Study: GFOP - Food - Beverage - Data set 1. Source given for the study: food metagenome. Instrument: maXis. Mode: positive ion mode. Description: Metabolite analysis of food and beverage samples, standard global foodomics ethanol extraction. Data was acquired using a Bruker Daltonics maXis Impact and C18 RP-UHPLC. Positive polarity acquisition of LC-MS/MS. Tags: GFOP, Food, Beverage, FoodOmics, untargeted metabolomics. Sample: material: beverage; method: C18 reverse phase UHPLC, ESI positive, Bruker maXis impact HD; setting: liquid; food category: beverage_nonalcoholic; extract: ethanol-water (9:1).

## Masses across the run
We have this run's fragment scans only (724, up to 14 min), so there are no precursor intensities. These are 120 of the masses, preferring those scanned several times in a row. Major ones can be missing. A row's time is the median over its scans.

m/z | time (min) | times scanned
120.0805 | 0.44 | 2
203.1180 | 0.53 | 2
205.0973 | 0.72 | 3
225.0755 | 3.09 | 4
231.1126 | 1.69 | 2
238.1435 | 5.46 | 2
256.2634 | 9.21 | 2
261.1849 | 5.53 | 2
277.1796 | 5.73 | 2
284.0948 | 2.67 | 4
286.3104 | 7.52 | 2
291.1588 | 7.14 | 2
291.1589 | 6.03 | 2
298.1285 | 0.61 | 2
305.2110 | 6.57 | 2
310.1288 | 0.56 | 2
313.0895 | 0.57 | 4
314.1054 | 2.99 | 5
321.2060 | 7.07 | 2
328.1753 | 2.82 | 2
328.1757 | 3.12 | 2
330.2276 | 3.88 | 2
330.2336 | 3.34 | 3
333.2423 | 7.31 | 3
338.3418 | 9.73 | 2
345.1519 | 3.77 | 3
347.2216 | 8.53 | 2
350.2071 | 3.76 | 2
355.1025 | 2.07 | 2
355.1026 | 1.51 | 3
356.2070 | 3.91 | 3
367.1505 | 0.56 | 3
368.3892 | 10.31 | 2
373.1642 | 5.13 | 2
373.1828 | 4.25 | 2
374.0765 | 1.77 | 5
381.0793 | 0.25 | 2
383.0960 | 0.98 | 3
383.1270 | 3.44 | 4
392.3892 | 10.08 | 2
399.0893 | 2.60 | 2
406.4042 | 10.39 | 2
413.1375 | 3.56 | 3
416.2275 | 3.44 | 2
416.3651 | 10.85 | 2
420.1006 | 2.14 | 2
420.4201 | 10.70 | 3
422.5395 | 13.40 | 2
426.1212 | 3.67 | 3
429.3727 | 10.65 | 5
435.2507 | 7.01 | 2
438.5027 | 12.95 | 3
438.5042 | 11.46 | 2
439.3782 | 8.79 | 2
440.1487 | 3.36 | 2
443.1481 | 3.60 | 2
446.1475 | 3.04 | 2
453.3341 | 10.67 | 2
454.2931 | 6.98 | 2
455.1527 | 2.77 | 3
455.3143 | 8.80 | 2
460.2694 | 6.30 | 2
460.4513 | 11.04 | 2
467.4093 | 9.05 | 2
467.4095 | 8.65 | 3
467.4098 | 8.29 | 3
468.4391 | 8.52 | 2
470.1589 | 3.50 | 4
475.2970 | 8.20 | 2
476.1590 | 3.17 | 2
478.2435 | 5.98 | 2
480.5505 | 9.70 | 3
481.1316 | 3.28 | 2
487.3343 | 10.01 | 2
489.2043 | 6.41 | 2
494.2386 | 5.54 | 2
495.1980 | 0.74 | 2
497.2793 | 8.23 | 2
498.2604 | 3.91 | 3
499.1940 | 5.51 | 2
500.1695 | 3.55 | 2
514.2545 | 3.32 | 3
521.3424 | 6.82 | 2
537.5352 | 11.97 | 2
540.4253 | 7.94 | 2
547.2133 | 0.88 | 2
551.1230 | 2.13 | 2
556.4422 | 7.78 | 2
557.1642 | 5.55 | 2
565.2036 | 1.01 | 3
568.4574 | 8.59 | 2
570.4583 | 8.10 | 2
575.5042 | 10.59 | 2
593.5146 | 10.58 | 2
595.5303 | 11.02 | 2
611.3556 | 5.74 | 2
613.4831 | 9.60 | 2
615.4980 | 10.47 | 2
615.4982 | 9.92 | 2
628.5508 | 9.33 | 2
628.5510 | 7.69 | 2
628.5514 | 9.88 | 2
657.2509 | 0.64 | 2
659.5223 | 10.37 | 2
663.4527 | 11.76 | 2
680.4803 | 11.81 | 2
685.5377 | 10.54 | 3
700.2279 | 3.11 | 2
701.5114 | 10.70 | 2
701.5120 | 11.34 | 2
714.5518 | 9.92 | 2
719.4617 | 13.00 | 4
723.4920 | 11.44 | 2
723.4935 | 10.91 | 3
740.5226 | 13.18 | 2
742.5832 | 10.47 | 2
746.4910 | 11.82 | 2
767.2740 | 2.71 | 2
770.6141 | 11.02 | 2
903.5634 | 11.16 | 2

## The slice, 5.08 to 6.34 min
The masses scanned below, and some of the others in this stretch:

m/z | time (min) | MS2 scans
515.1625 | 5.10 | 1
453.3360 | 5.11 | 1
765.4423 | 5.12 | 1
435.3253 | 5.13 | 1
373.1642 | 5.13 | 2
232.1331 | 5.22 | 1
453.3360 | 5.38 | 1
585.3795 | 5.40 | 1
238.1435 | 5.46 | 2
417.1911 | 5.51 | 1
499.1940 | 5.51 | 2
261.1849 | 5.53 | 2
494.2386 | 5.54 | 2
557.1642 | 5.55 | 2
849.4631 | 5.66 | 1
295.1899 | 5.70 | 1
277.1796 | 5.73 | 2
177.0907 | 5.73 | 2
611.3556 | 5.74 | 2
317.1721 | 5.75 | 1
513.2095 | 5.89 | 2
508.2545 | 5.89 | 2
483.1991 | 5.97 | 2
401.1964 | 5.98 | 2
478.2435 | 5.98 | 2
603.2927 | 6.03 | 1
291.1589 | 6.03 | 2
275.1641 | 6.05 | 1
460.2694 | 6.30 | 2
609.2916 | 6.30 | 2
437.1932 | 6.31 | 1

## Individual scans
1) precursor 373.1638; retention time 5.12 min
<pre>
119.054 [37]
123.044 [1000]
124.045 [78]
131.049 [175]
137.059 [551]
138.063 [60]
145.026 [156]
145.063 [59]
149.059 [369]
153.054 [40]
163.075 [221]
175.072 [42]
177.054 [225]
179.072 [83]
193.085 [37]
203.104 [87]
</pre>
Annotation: Likely formula C21H24O6 ([M+H]+, ion C21H25O6+).
Peaks: 123.044 C7H7O2+; 131.049 C9H7O+; 137.059 C8H9O2+; 149.059 C9H9O2+; 153.054 C8H9O3+; 163.075 C10H11O2+; 177.054 C10H9O3+

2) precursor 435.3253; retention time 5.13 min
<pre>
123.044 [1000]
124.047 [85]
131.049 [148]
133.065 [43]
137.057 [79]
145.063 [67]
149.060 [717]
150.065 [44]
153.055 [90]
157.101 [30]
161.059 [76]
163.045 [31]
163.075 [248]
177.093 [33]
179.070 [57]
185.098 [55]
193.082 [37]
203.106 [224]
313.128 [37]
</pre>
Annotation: Best ion formula, uncertain: C30H43O2+.
Peaks: 123.044 C7H7O2+; 131.049 C9H7O+; 133.065 C9H9O+; 145.063 C10H9O+; 149.060 C9H9O2+; 161.059 C10H9O2+; 163.075 C10H11O2+; 203.106 C13H15O2+

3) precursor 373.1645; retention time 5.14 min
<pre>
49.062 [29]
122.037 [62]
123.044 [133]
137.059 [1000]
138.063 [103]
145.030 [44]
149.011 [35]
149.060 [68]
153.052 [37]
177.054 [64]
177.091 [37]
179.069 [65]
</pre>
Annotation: Tentatively Tetrahydrocurcumin, COc1cc(CCC(=O)CC(=O)CCc2ccc(O)c(OC)c2)ccc1O or a related isomer (C21H24O6, [M+H]+).
Peaks: 123.044 C7H7O2+; 137.059 C8H9O2+; 149.060 C9H9O2+; 177.054 C10H9O3+; 179.069 C10H11O3+

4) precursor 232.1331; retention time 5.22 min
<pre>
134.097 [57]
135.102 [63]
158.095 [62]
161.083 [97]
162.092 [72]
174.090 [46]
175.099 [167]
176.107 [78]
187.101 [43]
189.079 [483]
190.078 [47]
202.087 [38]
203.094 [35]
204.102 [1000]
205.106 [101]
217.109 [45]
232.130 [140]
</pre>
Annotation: Likely formula C14H17NO2 ([M+H]+, ion C14H18NO2+). Likely class: Cinnamic acids and derivatives. This scan alone may not settle the call.
Chance of each structure for C14H17NO2 [M+H]+: Pyrrolidine, 1-(m-methoxycinnamoyl)-, COc1cccc(C=CC(=O)N2CCCC2)c1, p=0.32; Piperlotine A, COc1ccc(C=CC(=O)N2CCCC2)cc1, p=0.05; not listed, p=0.63
Peaks: 174.090 C11H12NO+; 175.099 C11H13NO+•; 176.107 C11H14NO+; 204.102 C12H14NO2+; 232.130 C14H18NO2+ (precursor)

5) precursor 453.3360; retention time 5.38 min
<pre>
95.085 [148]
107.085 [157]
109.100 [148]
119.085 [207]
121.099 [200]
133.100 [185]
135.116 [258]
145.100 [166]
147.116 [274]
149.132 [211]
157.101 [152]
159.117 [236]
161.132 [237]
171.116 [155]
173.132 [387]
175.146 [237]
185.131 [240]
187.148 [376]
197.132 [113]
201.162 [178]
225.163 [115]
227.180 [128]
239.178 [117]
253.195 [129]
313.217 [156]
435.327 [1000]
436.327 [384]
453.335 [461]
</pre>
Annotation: Composition C30H45O3+; not identified further.
Peaks: 95.085 C7H11+; 107.085 C8H11+; 119.085 C9H11+; 133.100 C10H13+; 135.116 C10H15+; 147.116 C11H15+; 149.132 C11H17+; 157.101 C12H13+; 159.117 C12H15+; 161.132 C12H17+; 171.116 C13H15+; 173.132 C13H17+; 185.131 C14H17+; 187.148 C14H19+; 197.132 C15H17+; 225.163 C17H21+; 227.180 C17H23+; 239.178 C18H23+; 253.195 C19H25+; 453.335 C30H45O3+ (precursor)

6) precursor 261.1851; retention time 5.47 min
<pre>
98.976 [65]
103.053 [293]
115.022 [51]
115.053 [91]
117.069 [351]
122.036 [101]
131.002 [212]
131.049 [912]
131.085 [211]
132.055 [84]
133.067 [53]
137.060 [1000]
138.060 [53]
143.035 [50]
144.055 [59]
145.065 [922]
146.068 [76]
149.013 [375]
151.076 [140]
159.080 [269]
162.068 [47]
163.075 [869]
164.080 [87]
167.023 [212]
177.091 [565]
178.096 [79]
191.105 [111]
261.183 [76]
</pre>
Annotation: Tentatively Paradol, CCCCCCCC(=O)CCc1ccc(O)c(OC)c1 (C17H26O3, [M+H-H2O]+).
Chance of each structure for C17H26O3 [M+H-H2O]+: Paradol, CCCCCCCC(=O)CCc1ccc(O)c(OC)c1, p=0.65; not listed, p=0.35
Peaks: 103.053 C8H7+; 115.053 C9H7+; 117.069 C9H9+; 122.036 C7H6O2+•; 131.049 C9H7O+; 131.085 C10H11+; 137.060 C8H9O2+; 145.065 C10H9O+; 151.076 C9H11O2+; 159.080 C11H11O+; 163.075 C10H11O2+; 177.091 C11H13O2+; 191.105 C12H15O2+; 261.183 C17H25O2+ (precursor)

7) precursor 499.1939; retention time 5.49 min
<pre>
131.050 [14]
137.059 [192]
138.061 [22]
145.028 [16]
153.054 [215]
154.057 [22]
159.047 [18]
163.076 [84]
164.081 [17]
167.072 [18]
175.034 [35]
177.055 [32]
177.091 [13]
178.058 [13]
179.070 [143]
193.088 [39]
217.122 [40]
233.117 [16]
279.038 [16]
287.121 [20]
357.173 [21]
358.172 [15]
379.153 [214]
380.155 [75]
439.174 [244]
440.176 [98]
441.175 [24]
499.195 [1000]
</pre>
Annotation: Tentatively COc1cc(CCC(CC(CCc2cc(O)c(O)c(OC)c2)OC(C)=O)OC(C)=O)ccc1O (C25H32O9, [M+Na]+).
Chance of each structure for C25H32O9 [M+Na]+: COc1cc(CCC(CC(CCc2cc(O)c(O)c(OC)c2)OC(C)=O)OC(C)=O)ccc1O, p=0.55; not listed, p=0.45
Peaks: 137.059 C8H9O2+; 145.028 C9H5O2+; 153.054 C8H9O3+; 177.091 C11H13O2+; 179.070 C10H11O3+; 217.122 C14H17O2+; 233.117 C14H17O3+; 379.153 C23H23O5+; 439.174 C25H27O7+; 499.195 C25H32NaO9+ (precursor)

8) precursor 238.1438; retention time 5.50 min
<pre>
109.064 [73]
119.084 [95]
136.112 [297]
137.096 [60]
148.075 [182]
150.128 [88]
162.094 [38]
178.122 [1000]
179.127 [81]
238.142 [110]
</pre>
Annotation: Likely formula C13H19NO3 ([M+H]+, ion C13H20NO3+).
Peaks: 109.064 C7H9O+; 136.112 C9H14N+; 137.096 C9H13O+; 148.075 C9H10NO+; 150.128 C10H16N+; 178.122 C11H16NO+; 238.142 C13H20NO3+ (precursor)

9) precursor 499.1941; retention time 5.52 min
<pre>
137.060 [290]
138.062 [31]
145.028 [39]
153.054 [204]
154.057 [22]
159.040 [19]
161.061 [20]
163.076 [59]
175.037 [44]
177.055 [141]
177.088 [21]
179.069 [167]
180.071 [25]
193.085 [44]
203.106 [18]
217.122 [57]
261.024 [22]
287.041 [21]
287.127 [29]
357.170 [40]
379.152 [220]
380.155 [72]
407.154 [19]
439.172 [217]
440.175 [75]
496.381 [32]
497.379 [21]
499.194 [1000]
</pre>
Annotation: Tentatively COc1cc(CCC(CC(CCc2cc(O)c(O)c(OC)c2)OC(C)=O)OC(C)=O)ccc1O (C25H32O9, [M+Na]+).
Chance of each structure for C25H32O9 [M+Na]+: COc1cc(CCC(CC(CCc2cc(O)c(O)c(OC)c2)OC(C)=O)OC(C)=O)ccc1O, p=0.54; not listed, p=0.46
Peaks: 137.060 C8H9O2+; 145.028 C9H5O2+; 153.054 C8H9O3+; 163.076 C10H11O2+; 175.037 C10H7O3+; 177.055 C10H9O3+; 177.088 C9H14NaO2+; 179.069 C10H11O3+; 193.085 C11H13O3+; 203.106 C13H15O2+; 217.122 C14H17O2+; 261.024 C9H9O9+; 287.127 C17H19O4+; 357.170 C21H25O5+; 439.172 C23H28NaO7+; 499.194 C25H32NaO9+ (precursor)

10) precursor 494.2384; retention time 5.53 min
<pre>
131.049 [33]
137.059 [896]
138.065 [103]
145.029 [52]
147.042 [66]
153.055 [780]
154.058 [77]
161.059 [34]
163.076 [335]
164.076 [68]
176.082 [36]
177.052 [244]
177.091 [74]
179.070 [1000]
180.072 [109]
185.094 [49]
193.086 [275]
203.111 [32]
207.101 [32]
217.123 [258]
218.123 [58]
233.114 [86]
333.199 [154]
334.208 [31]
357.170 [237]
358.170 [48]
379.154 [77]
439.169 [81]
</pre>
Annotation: Comes out with scan 7, and the two masses fit one molecule, C25H32O9, as [M+Na]+ there and [M+NH4]+ here. Tentatively COc1cc(CCC(CC(CCc2cc(O)c(O)c(OC)c2)OC(C)=O)OC(C)=O)ccc1O or a related isomer (C25H32O9, [M+NH4]+).
Chance of each structure for C25H32O9 [M+NH4]+: COc1cc(CCC(CC(CCc2cc(O)c(O)c(OC)c2)OC(C)=O)OC(C)=O)ccc1O, p=0.39; not listed, p=0.61
Peaks: 137.059 C8H9O2+; 153.055 C8H9O3+; 177.091 C11H13O2+; 179.070 C10H11O3+; 193.086 C11H13O3+; 217.123 C14H17O2+; 357.170 C21H25O5+; 379.154 C23H23O5+

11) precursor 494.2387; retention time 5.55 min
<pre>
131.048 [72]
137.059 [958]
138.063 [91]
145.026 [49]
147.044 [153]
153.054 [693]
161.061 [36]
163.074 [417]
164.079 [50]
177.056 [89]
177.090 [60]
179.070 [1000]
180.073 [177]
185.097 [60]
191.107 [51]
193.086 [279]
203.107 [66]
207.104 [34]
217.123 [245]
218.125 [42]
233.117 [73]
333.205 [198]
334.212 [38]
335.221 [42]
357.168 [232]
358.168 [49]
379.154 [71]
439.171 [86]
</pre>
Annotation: Elutes with scan 7, and together they fit one molecule, C25H32O9, as [M+Na]+ there and [M+NH4]+ here. Tentatively COc1cc(CCC(CC(CCc2cc(O)c(O)c(OC)c2)OC(C)=O)OC(C)=O)ccc1O or a related isomer (C25H32O9, [M+NH4]+). Likely class: Diarylheptanoids.
Chance of each structure for C25H32O9 [M+NH4]+: COc1cc(CCC(CC(CCc2cc(O)c(O)c(OC)c2)OC(C)=O)OC(C)=O)ccc1O, p=0.39; not listed, p=0.61
Peaks: 131.048 C9H7O+; 137.059 C8H9O2+; 147.044 C9H7O2+; 153.054 C8H9O3+; 163.074 C10H11O2+; 177.090 C11H13O2+; 179.070 C10H11O3+; 233.117 C14H17O3+; 333.205 C20H29O4+; 335.221 C20H31O4+; 357.168 C21H25O5+; 379.154 C23H23O5+

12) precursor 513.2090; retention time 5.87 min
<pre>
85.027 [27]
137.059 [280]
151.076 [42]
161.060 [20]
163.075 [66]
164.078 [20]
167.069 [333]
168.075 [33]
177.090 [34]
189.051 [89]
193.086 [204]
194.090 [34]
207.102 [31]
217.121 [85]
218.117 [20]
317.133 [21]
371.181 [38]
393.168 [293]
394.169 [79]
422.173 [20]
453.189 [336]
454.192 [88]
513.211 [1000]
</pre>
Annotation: Tentatively COc1cc(CCC(CC(CCc2cc(OC)c(O)c(OC)c2)OC(C)=O)OC(C)=O)ccc1O (C26H34O9, [M+Na]+).
Chance of each structure for C26H34O9 [M+Na]+: COc1cc(CCC(CC(CCc2cc(OC)c(O)c(OC)c2)OC(C)=O)OC(C)=O)ccc1O, p=0.66; not listed, p=0.34
Peaks: 85.027 C4H5O2+; 137.059 C8H9O2+; 161.060 C10H9O2+; 163.075 C10H11O2+; 167.069 C9H11O3+; 177.090 C11H13O2+; 189.051 C9H10NaO3+; 193.086 C11H13O3+; 207.102 C12H15O3+; 217.121 C14H17O2+; 371.181 C20H28NaO5+; 513.211 C26H34NaO9+ (precursor)

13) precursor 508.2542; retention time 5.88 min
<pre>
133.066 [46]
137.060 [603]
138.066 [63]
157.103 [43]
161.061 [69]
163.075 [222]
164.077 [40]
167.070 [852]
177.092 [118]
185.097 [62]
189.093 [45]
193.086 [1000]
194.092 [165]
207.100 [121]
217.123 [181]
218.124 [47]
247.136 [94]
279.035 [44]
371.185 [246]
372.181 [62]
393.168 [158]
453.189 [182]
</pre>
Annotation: Elutes with scan 12, and together they fit one molecule, C26H34O9, as [M+Na]+ there and [M+NH4]+ here. Tentatively COc1cc(CCC(CC(CCc2cc(OC)c(O)c(OC)c2)OC(C)=O)OC(C)=O)ccc1O (C26H34O9, [M+NH4]+).
Chance of each structure for C26H34O9 [M+NH4]+: COc1cc(CCC(CC(CCc2cc(OC)c(O)c(OC)c2)OC(C)=O)OC(C)=O)ccc1O, p=0.55; not listed, p=0.45
Peaks: 137.060 C8H9O2+; 163.075 C10H11O2+; 167.070 C9H11O3+; 193.086 C11H13O3+; 207.100 C12H15O3+; 217.123 C14H17O2+; 371.185 C22H27O5+; 393.168 C24H25O5+

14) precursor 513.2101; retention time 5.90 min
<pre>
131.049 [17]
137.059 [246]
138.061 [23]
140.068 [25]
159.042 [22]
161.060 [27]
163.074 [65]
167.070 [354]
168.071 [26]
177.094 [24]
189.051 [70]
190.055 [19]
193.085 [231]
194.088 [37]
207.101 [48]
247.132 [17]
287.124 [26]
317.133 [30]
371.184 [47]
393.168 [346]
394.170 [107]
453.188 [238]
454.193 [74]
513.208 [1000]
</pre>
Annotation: Tentatively COc1cc(CCC(CC(CCc2cc(OC)c(O)c(OC)c2)OC(C)=O)OC(C)=O)ccc1O (C26H34O9, [M+Na]+).
Chance of each structure for C26H34O9 [M+Na]+: COc1cc(CCC(CC(CCc2cc(OC)c(O)c(OC)c2)OC(C)=O)OC(C)=O)ccc1O, p=0.66; not listed, p=0.34
Peaks: 131.049 C9H7O+; 137.059 C8H9O2+; 159.042 C8H8NaO2+; 163.074 C10H11O2+; 167.070 C9H11O3+; 189.051 C9H10NaO3+; 193.085 C11H13O3+; 207.101 C12H15O3+; 247.132 C15H19O3+; 287.124 C15H20NaO4+; 317.133 C16H22NaO5+; 371.184 C22H27O5+; 393.168 C24H25O5+; 513.208 C26H34NaO9+ (precursor)

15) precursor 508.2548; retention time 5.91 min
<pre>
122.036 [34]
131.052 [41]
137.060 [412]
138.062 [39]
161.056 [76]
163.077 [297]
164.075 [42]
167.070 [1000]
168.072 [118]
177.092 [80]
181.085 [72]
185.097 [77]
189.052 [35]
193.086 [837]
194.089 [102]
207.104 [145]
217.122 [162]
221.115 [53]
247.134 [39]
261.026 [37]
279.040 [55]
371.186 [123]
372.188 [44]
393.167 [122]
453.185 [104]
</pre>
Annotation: Comes out with scan 12, and together they fit one molecule, C26H34O9, as [M+Na]+ there and [M+NH4]+ here. Tentatively COc1cc(CCC(CC(CCc2cc(OC)c(O)c(OC)c2)OC(C)=O)OC(C)=O)ccc1O (C26H34O9, [M+NH4]+).
Chance of each structure for C26H34O9 [M+NH4]+: COc1cc(CCC(CC(CCc2cc(OC)c(O)c(OC)c2)OC(C)=O)OC(C)=O)ccc1O, p=0.55; not listed, p=0.45
Peaks: 137.060 C8H9O2+; 167.070 C9H11O3+; 181.085 C10H13O3+; 193.086 C11H13O3+; 207.104 C15H13N+•; 217.122 C14H17O2+; 371.186 C25H25NO2+•; 393.167 C24H25O5+

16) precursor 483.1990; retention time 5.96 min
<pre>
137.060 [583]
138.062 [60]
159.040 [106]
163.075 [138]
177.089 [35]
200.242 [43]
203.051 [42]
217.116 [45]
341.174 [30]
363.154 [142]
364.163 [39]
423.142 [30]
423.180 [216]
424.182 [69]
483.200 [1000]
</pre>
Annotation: Tentatively Diacetoxy-1,7-bis-(4-hydroxy-3-methoxy-phenyl)heptane, COc1cc(CCC(CC(CCc2ccc(O)c(OC)c2)OC(C)=O)OC(C)=O)ccc1O (C25H32O8, [M+Na]+).
Chance of each structure for C25H32O8 [M+Na]+: Diacetoxy-1,7-bis-(4-hydroxy-3-methoxy-phenyl)heptane, COc1cc(CCC(CC(CCc2ccc(O)c(OC)c2)OC(C)=O)OC(C)=O)ccc1O, p=0.68; not listed, p=0.32
Peaks: 137.060 C8H9O2+; 159.040 C8H8NaO2+; 163.075 C10H11O2+; 177.089 C9H14NaO2+; 341.174 C21H25O4+; 363.154 C21H24NaO4+; 423.142 C22H24NaO7+; 423.180 C25H27O6+; 483.200 C25H32NaO8+ (precursor)

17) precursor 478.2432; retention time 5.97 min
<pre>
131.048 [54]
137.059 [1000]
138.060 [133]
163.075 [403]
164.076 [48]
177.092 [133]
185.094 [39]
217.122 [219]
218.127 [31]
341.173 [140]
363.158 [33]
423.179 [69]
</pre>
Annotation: Elutes with scan 16, and the two masses fit one molecule, C25H32O8, as [M+Na]+ there and [M+NH4]+ here. Tentatively Diacetoxy-1,7-bis-(4-hydroxy-3-methoxy-phenyl)heptane, COc1cc(CCC(CC(CCc2ccc(O)c(OC)c2)OC(C)=O)OC(C)=O)ccc1O (C25H32O8, [M+NH4]+).
Chance of each structure for C25H32O8 [M+NH4]+: Diacetoxy-1,7-bis-(4-hydroxy-3-methoxy-phenyl)heptane, COc1cc(CCC(CC(CCc2ccc(O)c(OC)c2)OC(C)=O)OC(C)=O)ccc1O, p=0.60; not listed, p=0.40
Peaks: 137.059 C8H9O2+; 163.075 C10H11O2+; 217.122 C14H17O2+; 341.173 C21H25O4+

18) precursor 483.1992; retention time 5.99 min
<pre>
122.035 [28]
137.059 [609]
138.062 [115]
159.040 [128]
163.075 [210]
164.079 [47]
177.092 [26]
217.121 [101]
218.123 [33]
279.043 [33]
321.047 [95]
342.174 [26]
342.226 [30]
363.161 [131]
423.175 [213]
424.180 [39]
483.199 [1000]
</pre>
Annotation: Tentatively Diacetoxy-1,7-bis-(4-hydroxy-3-methoxy-phenyl)heptane, COc1cc(CCC(CC(CCc2ccc(O)c(OC)c2)OC(C)=O)OC(C)=O)ccc1O (C25H32O8, [M+Na]+). Another ion of the same compound would help confirm this.
Peaks: 137.059 C8H9O2+; 159.040 C8H8NaO2+; 163.075 C10H11O2+; 217.121 C14H17O2+; 423.175 C23H28NaO6+; 483.199 C25H32NaO8+ (precursor)

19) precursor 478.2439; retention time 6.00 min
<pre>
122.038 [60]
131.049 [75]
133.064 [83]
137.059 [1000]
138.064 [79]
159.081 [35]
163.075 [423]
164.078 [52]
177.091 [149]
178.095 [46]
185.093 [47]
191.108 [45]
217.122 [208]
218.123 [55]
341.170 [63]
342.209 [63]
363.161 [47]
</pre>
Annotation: Elutes with scan 16, and the two masses fit one molecule, C25H32O8, as [M+Na]+ there and [M+NH4]+ here. Tentatively Diacetoxy-1,7-bis-(4-hydroxy-3-methoxy-phenyl)heptane, COc1cc(CCC(CC(CCc2ccc(O)c(OC)c2)OC(C)=O)OC(C)=O)ccc1O (C25H32O8, [M+NH4]+).
Chance of each structure for C25H32O8 [M+NH4]+: Diacetoxy-1,7-bis-(4-hydroxy-3-methoxy-phenyl)heptane, COc1cc(CCC(CC(CCc2ccc(O)c(OC)c2)OC(C)=O)OC(C)=O)ccc1O, p=0.59; not listed, p=0.41
Peaks: 131.049 C9H7O+; 133.064 C9H9O+; 137.059 C8H9O2+; 163.075 C10H11O2+; 177.091 C11H13O2+; 217.122 C14H17O2+

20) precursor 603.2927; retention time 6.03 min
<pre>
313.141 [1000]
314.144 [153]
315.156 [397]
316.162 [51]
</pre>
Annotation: Best ion formula, uncertain: C34H44NaO8+.
Peaks: 315.156 C17H24NaO4+

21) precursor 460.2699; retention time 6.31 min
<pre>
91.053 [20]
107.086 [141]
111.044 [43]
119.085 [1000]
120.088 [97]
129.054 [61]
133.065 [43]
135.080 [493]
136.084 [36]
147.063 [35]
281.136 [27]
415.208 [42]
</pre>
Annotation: Low-mass fragments fit 135.080 C9H11O+, 129.054 C6H9O3+, 119.085 C9H11+, 107.086 C8H11+. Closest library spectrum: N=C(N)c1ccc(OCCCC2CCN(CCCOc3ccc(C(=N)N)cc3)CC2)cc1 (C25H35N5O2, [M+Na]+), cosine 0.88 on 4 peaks; too weak to name it.

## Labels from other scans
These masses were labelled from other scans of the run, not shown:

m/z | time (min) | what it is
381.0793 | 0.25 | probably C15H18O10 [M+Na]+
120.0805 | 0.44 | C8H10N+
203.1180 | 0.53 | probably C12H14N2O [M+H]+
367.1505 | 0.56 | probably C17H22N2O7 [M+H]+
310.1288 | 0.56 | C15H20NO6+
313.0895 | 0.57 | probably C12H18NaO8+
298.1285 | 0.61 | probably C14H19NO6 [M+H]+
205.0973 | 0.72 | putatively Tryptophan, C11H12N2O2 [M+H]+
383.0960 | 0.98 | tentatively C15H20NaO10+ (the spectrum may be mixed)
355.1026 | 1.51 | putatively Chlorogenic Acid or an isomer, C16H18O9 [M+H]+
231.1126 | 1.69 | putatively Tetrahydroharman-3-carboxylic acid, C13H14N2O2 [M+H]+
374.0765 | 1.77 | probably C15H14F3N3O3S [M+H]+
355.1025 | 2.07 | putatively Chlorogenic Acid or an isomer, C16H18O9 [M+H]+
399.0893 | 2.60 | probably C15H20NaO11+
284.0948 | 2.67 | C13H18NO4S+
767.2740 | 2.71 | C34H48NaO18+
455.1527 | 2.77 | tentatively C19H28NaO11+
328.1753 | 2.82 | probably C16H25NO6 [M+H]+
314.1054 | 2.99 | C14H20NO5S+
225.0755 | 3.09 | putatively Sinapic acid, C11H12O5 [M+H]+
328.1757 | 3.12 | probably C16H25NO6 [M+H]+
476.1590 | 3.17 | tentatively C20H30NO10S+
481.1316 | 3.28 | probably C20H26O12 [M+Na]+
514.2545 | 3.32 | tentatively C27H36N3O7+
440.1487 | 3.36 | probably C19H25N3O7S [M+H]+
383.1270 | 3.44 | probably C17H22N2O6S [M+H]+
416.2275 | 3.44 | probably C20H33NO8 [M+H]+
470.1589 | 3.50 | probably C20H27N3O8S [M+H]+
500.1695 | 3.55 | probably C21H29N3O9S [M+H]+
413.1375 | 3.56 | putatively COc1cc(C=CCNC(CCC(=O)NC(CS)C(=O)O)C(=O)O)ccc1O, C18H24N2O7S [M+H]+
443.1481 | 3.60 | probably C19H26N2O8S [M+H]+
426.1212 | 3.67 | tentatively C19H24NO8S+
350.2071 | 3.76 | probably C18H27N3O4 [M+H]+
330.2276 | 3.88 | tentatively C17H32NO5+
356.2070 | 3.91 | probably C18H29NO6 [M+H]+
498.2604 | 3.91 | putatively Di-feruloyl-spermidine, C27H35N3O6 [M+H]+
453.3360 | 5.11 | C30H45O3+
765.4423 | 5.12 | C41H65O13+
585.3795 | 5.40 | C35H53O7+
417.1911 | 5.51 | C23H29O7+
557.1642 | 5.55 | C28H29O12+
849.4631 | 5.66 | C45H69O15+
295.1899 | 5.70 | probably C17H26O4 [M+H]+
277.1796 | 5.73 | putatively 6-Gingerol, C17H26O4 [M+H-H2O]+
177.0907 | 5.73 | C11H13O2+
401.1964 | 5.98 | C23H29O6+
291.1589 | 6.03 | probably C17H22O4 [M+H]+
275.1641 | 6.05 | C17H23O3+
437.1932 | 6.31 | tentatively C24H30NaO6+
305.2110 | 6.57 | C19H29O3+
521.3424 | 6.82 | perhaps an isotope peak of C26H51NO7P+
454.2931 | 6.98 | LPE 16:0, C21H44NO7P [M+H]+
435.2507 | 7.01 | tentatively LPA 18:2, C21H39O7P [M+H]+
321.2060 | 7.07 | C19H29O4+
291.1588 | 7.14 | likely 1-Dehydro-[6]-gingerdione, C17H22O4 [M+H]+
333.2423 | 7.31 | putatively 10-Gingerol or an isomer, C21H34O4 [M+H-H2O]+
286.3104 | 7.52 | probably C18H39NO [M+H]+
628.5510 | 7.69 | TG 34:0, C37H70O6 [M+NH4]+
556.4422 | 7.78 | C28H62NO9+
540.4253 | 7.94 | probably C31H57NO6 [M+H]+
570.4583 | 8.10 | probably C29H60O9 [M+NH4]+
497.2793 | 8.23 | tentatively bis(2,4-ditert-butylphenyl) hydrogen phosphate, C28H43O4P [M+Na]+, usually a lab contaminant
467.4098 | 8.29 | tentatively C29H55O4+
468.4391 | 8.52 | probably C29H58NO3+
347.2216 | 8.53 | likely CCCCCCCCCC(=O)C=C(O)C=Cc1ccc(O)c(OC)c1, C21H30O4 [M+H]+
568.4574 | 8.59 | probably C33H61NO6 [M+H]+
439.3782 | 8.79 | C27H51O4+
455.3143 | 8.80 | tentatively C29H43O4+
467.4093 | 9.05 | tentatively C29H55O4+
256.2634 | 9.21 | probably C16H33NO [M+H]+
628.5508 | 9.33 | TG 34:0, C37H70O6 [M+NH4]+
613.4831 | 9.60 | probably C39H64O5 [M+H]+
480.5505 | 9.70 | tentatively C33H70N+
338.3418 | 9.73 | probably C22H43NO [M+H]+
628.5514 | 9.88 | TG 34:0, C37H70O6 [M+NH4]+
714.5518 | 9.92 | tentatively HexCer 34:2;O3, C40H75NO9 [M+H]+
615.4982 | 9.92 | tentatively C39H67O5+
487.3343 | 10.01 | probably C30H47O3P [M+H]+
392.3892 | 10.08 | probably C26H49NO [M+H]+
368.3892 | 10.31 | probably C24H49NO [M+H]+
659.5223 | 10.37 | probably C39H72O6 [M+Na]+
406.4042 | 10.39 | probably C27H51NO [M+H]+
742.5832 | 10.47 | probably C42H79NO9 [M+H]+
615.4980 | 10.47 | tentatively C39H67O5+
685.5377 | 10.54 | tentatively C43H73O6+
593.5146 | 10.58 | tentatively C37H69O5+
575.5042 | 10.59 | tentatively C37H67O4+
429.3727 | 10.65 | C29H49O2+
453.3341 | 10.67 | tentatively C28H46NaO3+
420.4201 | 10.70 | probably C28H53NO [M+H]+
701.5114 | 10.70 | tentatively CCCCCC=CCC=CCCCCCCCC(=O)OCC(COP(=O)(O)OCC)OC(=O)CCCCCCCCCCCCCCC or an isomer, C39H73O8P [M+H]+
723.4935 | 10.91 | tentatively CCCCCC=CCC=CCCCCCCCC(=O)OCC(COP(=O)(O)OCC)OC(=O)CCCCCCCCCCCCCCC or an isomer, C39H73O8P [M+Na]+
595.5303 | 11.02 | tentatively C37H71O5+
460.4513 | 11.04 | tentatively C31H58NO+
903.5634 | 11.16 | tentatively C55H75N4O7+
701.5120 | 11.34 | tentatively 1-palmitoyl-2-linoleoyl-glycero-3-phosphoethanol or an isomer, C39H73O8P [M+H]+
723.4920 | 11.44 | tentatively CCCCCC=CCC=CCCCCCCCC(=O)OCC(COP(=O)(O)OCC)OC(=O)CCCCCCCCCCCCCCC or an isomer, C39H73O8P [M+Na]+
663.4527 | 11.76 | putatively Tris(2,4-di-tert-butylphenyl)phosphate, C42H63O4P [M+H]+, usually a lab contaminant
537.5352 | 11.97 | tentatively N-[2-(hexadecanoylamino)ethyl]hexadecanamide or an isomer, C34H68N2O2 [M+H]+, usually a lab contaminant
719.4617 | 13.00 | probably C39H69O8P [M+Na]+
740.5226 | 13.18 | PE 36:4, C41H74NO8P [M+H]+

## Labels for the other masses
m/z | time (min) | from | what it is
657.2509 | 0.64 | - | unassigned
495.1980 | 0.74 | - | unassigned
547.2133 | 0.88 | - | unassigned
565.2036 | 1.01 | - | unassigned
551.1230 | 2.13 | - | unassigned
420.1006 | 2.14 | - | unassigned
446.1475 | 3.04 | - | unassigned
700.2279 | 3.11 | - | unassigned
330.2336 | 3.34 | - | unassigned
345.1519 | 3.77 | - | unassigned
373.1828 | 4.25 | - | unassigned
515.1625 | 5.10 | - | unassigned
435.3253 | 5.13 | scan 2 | tentatively C30H43O2+
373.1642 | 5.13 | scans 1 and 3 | tentatively Tetrahydrocurcumin or an isomer, C21H24O6 [M+H]+
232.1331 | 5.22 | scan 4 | probably C14H17NO2 [M+H]+
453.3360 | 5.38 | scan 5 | C30H45O3+
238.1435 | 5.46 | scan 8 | probably C13H19NO3 [M+H]+
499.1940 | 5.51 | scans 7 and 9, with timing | probably [M+Na]+ of the molecule that gives 494.2386 (C25H32O9)
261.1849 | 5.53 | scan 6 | tentatively Paradol, C17H26O3 [M+H-H2O]+
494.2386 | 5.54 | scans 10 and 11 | tentatively COc1cc(CCC(CC(CCc2cc(O)c(O)c(OC)c2)OC(C)=O)OC(C)=O)ccc1O or an isomer, C25H32O9 [M+NH4]+
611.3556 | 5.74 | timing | probably [2M+Na]+ of the molecule that gives 277.1796 (putatively 6-Gingerol)
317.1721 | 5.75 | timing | probably [M+Na]+ of the molecule that gives 295.1899 (C17H26O4)
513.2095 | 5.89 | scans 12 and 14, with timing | probably [M+Na]+ of the molecule that gives 508.2545 (C26H34O9)
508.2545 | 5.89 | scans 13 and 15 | tentatively COc1cc(CCC(CC(CCc2cc(OC)c(O)c(OC)c2)OC(C)=O)OC(C)=O)ccc1O, C26H34O9 [M+NH4]+
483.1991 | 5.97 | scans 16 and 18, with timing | probably [M+Na]+ of the molecule that gives 478.2435 (C25H32O8)
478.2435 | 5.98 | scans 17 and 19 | tentatively Diacetoxy-1,7-bis-(4-hydroxy-3-methoxy-phenyl)heptane, C25H32O8 [M+NH4]+
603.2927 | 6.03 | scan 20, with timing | probably [2M+Na]+ of the molecule that gives 291.1589 (C17H22O4)
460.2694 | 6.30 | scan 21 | unassigned
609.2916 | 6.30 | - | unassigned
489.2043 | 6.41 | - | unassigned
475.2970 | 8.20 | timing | probably [M+H]+ of the molecule that gives 497.2793 (C28H43O4P), usually a lab contaminant
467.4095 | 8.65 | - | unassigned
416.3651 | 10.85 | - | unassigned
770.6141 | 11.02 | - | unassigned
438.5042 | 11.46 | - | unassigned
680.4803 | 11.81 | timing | probably [M+NH4]+ of the molecule that gives 663.4527 (putatively Tris(2,4-di-tert-butylphenyl)phosphate), usually a lab contaminant
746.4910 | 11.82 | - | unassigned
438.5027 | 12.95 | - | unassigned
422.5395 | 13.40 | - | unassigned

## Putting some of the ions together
- At 5.54 min, 2 masses probably come from one molecule, tentatively COc1cc(CCC(CC(CCc2cc(O)c(O)c(OC)c2)OC(C)=O)OC(C)=O)ccc1O or an isomer (C25H32O9): 494.2386 [M+NH4]+ and 499.1940 [M+Na]+.
- At 5.70 min, 2 masses probably come from one molecule, C17H26O4: 295.1899 [M+H]+ and 317.1721 [M+Na]+.
- At 5.73 min, 2 masses probably come from one molecule, putatively 6-Gingerol (C17H26O4): 277.1796 [M+H-H2O]+ and 611.3556 [2M+Na]+.
- At 5.89 min, 2 masses probably come from one molecule, tentatively COc1cc(CCC(CC(CCc2cc(OC)c(O)c(OC)c2)OC(C)=O)OC(C)=O)ccc1O (C26H34O9): 508.2545 [M+NH4]+ and 513.2095 [M+Na]+.
- At 5.98 min, 2 masses probably come from one molecule, tentatively Diacetoxy-1,7-bis-(4-hydroxy-3-methoxy-phenyl)heptane (C25H32O8): 478.2435 [M+NH4]+ and 483.1991 [M+Na]+.
- At 6.03 min, 2 masses probably come from one molecule, C17H22O4: 291.1589 [M+H]+ and 603.2927 [2M+Na]+.
- At 8.23 min, 2 masses probably come from one molecule, tentatively bis(2,4-ditert-butylphenyl) hydrogen phosphate (C28H43O4P), usually a lab contaminant: 497.2793 [M+Na]+ and 475.2970 [M+H]+.
- At 11.76 min, 2 masses probably come from one molecule, putatively Tris(2,4-di-tert-butylphenyl)phosphate (C42H63O4P), usually a lab contaminant: 663.4527 [M+H]+ and 680.4803 [M+NH4]+.